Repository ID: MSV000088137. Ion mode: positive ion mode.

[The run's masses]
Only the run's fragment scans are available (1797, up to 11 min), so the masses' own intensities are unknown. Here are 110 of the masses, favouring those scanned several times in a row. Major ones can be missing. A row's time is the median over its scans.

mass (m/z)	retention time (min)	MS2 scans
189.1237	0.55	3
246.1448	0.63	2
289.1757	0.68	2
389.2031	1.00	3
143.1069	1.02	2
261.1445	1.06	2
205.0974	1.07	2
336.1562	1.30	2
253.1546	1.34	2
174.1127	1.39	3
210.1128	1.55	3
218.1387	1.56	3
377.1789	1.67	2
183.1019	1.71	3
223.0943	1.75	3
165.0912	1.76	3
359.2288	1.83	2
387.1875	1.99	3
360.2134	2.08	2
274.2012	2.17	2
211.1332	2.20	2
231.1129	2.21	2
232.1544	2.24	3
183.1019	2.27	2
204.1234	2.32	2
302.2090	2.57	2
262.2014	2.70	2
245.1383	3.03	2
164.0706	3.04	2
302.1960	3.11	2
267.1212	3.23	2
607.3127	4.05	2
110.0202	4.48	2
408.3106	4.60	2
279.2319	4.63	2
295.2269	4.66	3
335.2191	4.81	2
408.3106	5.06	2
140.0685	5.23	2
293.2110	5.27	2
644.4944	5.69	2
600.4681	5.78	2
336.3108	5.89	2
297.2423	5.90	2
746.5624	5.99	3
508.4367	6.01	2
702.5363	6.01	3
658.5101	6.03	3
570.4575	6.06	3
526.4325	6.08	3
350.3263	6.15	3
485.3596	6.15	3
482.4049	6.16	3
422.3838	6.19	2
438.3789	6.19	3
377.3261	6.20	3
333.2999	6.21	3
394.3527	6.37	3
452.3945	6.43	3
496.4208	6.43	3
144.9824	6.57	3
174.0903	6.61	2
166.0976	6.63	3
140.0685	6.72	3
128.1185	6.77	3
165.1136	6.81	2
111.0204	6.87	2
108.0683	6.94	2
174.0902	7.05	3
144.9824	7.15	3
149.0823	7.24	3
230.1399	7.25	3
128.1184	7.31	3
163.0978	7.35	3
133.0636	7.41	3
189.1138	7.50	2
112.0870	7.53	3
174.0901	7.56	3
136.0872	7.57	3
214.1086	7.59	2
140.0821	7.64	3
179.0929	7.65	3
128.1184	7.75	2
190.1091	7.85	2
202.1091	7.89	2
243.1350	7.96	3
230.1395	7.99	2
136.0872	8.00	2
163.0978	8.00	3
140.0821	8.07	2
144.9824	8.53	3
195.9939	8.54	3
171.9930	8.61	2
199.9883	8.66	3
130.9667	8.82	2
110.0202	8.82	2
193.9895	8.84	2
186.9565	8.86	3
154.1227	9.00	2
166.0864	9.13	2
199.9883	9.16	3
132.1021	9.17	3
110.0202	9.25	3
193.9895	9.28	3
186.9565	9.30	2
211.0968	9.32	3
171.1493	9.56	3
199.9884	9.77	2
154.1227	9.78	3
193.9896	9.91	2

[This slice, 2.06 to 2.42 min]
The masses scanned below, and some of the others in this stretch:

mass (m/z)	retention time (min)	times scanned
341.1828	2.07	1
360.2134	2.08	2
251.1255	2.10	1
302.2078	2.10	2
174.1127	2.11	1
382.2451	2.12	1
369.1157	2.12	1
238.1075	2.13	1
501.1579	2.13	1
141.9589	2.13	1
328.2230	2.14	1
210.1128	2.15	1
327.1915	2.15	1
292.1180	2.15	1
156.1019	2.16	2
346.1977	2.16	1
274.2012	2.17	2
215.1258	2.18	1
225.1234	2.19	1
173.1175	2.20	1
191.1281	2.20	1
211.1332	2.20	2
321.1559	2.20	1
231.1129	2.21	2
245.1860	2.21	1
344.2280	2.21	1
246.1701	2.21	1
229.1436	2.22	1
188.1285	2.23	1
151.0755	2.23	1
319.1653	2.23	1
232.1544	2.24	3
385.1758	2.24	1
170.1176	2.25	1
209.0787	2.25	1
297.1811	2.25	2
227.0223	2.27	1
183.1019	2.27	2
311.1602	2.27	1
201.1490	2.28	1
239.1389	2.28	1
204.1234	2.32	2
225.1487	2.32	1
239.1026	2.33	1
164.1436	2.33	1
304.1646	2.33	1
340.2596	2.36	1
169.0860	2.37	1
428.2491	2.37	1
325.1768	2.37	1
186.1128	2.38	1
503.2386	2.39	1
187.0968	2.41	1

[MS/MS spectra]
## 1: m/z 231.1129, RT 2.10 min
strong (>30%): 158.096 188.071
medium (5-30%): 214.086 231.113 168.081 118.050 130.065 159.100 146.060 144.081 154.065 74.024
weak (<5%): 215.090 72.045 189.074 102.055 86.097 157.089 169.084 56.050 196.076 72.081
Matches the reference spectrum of Tetrahydroharman-3-carboxylic acid. Formula C13H14N2O2, ion [M+H]+, structure CC1NC(C(=O)O)Cc2c1[nH]c1ccccc21. Class: Alkaloids and derivatives / Harmala alkaloids.

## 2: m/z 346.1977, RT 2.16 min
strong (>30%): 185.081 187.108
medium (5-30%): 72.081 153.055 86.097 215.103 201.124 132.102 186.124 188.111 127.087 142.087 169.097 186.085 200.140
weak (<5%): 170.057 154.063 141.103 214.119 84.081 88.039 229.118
C15H28N3O6+; most likely C15H27N3O6 as [M+H]+. No structure assigned. (p = 0.96)

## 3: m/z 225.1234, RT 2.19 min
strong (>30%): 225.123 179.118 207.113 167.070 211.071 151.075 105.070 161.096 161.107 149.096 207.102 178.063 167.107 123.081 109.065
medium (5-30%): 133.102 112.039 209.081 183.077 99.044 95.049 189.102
C11H17N2O3+; most likely C11H16N2O3 as [M+H]+. No structure assigned. (p = 0.84)

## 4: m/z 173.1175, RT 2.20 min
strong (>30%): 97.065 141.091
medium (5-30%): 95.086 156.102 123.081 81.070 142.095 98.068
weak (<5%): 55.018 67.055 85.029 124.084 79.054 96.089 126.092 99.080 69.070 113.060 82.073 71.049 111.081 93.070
C9H17O3+; most likely C9H16O3 as [M+H]+. No structure assigned. (p = 0.96).
Chance of each structure for C9H16O3 [M+H]+: methyl 3-(oxan-3-yl)propanoate, COC(=O)CCC1CCCOC1 (0.11) | something else (0.89)

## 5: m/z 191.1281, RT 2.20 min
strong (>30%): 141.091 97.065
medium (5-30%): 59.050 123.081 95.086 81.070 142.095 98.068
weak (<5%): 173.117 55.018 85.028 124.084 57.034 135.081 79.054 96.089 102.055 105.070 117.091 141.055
Assigned ions: 141.091 C8H13O2+, 97.065 C6H9O+, 59.050 C3H7O+. C9H19O4+; most likely C9H18O4 as [M+H]+. No structure assigned. (p = 0.96).
Chance of each structure for C9H18O4 [M+H]+: 2-(methoxymethyl)-4,6-dimethyloxane-3,5-diol, COCC1OC(C)C(O)C(C)C1O (0.04) | methyl (6S)-6,8-dihydroxyoctanoate, COC(=O)CCCCC(O)CCO (0.04) | 2-(methoxymethyl)-5,6-dimethyloxane-3,4-diol, COCC1OC(C)C(C)C(O)C1O (0.04) | something else (0.88)

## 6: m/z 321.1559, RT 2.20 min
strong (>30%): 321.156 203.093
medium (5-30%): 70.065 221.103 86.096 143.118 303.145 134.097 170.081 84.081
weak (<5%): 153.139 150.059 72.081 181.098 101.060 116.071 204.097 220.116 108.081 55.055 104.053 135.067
Formula only (level 4): C15H20N4O4, [M+H]+.

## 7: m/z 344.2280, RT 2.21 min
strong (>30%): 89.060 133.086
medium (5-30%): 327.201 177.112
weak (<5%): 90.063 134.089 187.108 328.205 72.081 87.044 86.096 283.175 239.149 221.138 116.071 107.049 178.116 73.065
Assigned product ions: 327.201 C14H31O8+, 133.086 C6H13O3+, 89.060 C4H9O2+. [M+NH4]+ of C14H30O8: heptaethylene glycol, OCCOCCOCCOCCOCCOCCOCCO. (p = 0.96). Likely class: Organooxygen compounds.
Chance of each structure for C14H30O8 [M+NH4]+: heptaethylene glycol, OCCOCCOCCOCCOCCOCCOCCO (0.96) | something else (0.04)

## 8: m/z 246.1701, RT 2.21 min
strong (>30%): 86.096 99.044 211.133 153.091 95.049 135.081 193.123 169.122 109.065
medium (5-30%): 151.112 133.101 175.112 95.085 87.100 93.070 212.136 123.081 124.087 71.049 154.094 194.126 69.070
Assigned product ions: 211.133 C12H19O3+, 99.044 C5H7O2+. Composition C12H24NO4+; not identified further. (p = 1.00)

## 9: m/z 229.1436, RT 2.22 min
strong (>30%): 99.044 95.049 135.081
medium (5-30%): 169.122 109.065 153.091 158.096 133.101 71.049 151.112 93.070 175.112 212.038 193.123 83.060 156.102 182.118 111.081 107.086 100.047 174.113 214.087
C12H21O4+; most likely C12H20O4 as [M+H]+. No structure assigned. (p = 0.93)

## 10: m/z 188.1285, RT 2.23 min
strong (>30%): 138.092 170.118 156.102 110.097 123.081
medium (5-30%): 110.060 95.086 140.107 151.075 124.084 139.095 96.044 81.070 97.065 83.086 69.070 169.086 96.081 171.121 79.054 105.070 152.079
Peaks explained: 170.118 C9H16NO2+, 156.102 C8H14NO2+, 138.092 C8H12NO+, 110.097 C7H12N+. Composition C9H18NO3+; not identified further. (p = 0.99)

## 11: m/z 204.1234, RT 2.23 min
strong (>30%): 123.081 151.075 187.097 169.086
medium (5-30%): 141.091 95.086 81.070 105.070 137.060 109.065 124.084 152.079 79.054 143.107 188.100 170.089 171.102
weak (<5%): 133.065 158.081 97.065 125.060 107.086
Fragment formulas: 187.097 C9H15O4+, 169.086 C9H13O3+, 151.075 C9H11O2+, 123.081 C8H11O+. Composition C9H18NO4+; not identified further. (p = 1.00)

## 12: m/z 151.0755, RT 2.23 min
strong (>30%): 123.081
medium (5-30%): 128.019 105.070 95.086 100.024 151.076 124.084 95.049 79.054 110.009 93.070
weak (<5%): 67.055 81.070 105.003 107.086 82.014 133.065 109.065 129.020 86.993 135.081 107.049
Composition C9H11O2+; not identified further. (p = 0.96)

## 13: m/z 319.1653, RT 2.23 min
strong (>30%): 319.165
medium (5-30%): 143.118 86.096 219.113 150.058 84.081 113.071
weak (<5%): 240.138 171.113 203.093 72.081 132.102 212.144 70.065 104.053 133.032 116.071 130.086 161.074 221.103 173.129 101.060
Composition C17H23N2O4+; not identified further. Another ion of the same compound would help confirm this. (p = 0.93)

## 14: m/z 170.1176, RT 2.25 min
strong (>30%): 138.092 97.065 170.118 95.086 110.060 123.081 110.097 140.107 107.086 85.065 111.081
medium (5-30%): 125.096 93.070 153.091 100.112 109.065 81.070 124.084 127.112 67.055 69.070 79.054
Fragments: 138.092 C8H12NO+, 123.081 C8H11O+, 110.097 C7H12N+, 110.060 C6H8NO+, 97.065 C6H9O+, 95.086 C7H11+. Composition C9H16NO2+; not identified further. (p = 1.00)

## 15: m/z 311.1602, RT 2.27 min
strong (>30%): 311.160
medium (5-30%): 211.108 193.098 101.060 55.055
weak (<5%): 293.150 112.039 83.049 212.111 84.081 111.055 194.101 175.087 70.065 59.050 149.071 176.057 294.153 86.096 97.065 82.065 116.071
Ion formula probably C15H23N2O5+. (p = 0.68).
Chance of each structure for C15H22N2O5 [M+H]+: 5-[[3-(4-carboxybutoxy)-2-pyridinyl]amino]pentanoic acid, O=C(O)CCCCNc1ncccc1OCCCCC(=O)O (0.31) | O=C(O)CCCCN(CCCCC(=O)O)c1ncccc1O (in silico) (0.03) | something else (0.66)

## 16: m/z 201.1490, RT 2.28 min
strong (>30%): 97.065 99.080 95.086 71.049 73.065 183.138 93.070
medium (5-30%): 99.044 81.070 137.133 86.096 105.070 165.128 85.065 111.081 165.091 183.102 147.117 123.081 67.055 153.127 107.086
Level 4: C11H21O3+.

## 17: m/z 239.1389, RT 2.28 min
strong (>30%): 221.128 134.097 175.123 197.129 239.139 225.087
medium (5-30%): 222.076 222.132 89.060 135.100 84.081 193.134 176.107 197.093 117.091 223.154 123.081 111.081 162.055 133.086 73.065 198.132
Composition C12H19N2O3+; not identified further. (p = 1.00) Likely class: Carboxylic acids and derivatives.

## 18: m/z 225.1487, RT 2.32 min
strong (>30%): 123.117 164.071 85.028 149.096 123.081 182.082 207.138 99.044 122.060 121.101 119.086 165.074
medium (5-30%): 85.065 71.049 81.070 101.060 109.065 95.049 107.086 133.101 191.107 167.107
C13H21O3+; most likely C13H20O3 as [M+H]+. No structure assigned. (p = 0.95)

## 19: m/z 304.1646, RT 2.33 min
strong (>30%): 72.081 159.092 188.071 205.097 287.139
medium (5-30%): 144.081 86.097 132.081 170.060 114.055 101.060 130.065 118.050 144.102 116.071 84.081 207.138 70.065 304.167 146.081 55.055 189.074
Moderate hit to Val-trp, CC(C)C(N)C(=O)NC(Cc1c[nH]c2ccccc12)C(=O)O; C16H21N3O3 as [M+H]+. The formula is firmer than the structure. (Organic acids and derivatives / Carboxylic acids and derivatives)

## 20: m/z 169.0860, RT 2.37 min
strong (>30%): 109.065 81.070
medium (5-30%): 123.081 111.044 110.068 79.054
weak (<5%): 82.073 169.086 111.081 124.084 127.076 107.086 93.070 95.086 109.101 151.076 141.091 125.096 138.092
Fragments: 109.065 C7H9O+, 81.070 C6H9+. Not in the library, but it fragments like 4-hydroxy-3-methylbenzoic acid (Cc1cc(C(=O)O)ccc1O) offset by +16.0313 = +CH4. Likely C9H12O3, observed as [M+H]+. Treat the relationship as a lead only.

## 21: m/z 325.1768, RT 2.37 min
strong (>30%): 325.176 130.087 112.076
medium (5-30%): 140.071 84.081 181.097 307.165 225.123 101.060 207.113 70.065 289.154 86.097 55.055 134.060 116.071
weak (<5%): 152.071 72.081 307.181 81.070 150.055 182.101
Composition C16H25N2O5+; not identified further. (p = 0.93)

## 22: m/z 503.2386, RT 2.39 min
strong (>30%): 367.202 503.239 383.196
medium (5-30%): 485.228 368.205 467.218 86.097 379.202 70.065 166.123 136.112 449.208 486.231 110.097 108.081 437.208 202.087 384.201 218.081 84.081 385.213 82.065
C26H35N2O8+; most likely C26H34N2O8 as [M+H]+. No structure assigned. (p = 0.96)

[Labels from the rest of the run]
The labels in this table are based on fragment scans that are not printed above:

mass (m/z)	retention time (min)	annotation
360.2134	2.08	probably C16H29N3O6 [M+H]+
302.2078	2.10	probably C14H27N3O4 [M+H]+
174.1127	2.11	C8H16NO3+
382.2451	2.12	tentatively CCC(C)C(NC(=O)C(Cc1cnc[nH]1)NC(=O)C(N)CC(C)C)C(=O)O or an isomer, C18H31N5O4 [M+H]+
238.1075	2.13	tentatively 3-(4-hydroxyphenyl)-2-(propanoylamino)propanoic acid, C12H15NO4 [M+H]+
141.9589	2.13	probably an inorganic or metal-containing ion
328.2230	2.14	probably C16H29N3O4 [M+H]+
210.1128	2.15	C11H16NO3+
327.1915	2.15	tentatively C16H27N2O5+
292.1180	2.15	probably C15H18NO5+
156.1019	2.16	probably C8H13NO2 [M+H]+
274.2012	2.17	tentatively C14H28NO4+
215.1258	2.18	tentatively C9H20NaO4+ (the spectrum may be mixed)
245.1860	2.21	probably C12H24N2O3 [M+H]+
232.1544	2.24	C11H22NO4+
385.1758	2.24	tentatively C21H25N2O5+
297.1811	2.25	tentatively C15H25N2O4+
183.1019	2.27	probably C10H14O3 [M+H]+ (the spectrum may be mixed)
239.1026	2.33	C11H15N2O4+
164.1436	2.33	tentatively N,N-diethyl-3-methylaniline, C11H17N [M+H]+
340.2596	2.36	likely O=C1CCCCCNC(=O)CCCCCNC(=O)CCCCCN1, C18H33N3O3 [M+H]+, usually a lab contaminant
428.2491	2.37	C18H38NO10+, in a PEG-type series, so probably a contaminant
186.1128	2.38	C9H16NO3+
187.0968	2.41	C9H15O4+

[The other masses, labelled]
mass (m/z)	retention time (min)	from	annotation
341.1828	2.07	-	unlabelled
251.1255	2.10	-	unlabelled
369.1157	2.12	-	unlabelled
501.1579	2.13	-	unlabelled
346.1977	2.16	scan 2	probably C15H27N3O6 [M+H]+
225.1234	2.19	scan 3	probably C11H16N2O3 [M+H]+
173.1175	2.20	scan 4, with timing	probably [M+H-H2O]+ of the molecule that gives 191.1281 (C9H18O4)
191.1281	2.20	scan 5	probably C9H18O4 [M+H]+
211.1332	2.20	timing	probably [M+H-H2O]+ of the molecule that gives 229.1436 (C12H20O4)
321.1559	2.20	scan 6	probably C15H20N4O4 [M+H]+
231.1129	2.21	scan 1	putatively Tetrahydroharman-3-carboxylic acid, C13H14N2O2 [M+H]+
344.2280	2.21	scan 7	heptaethylene glycol, C14H30O8 [M+NH4]+, usually a lab contaminant
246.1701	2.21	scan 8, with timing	probably [M+NH4]+ of the molecule that gives 229.1436 (C12H20O4)
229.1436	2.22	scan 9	probably C12H20O4 [M+H]+
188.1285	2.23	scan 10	C9H18NO3+
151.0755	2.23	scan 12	C9H11O2+
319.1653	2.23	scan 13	probably C17H23N2O4+
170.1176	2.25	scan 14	C9H16NO2+
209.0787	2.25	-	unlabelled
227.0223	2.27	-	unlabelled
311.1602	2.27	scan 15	tentatively C15H23N2O5+
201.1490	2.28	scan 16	C11H21O3+
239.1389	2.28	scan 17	C12H19N2O3+
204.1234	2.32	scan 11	C9H18NO4+
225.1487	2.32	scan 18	probably C13H20O3 [M+H]+
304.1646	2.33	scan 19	tentatively Val-trp or an isomer, C16H21N3O3 [M+H]+
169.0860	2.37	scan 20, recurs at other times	probably C9H12O3 [M+H]+ (perhaps background, or a peak's tail)
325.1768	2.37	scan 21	C16H25N2O5+
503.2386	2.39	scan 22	probably C26H34N2O8 [M+H]+

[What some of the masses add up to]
- At 2.20 min, 2 masses probably come from one molecule, C9H18O4: 191.1281 [M+H]+ and 173.1175 [M+H-H2O]+.
- At 2.22 min, 3 masses probably come from one molecule, C12H20O4: 229.1436 [M+H]+, 246.1701 [M+NH4]+ and 211.1332 [M+H-H2O]+.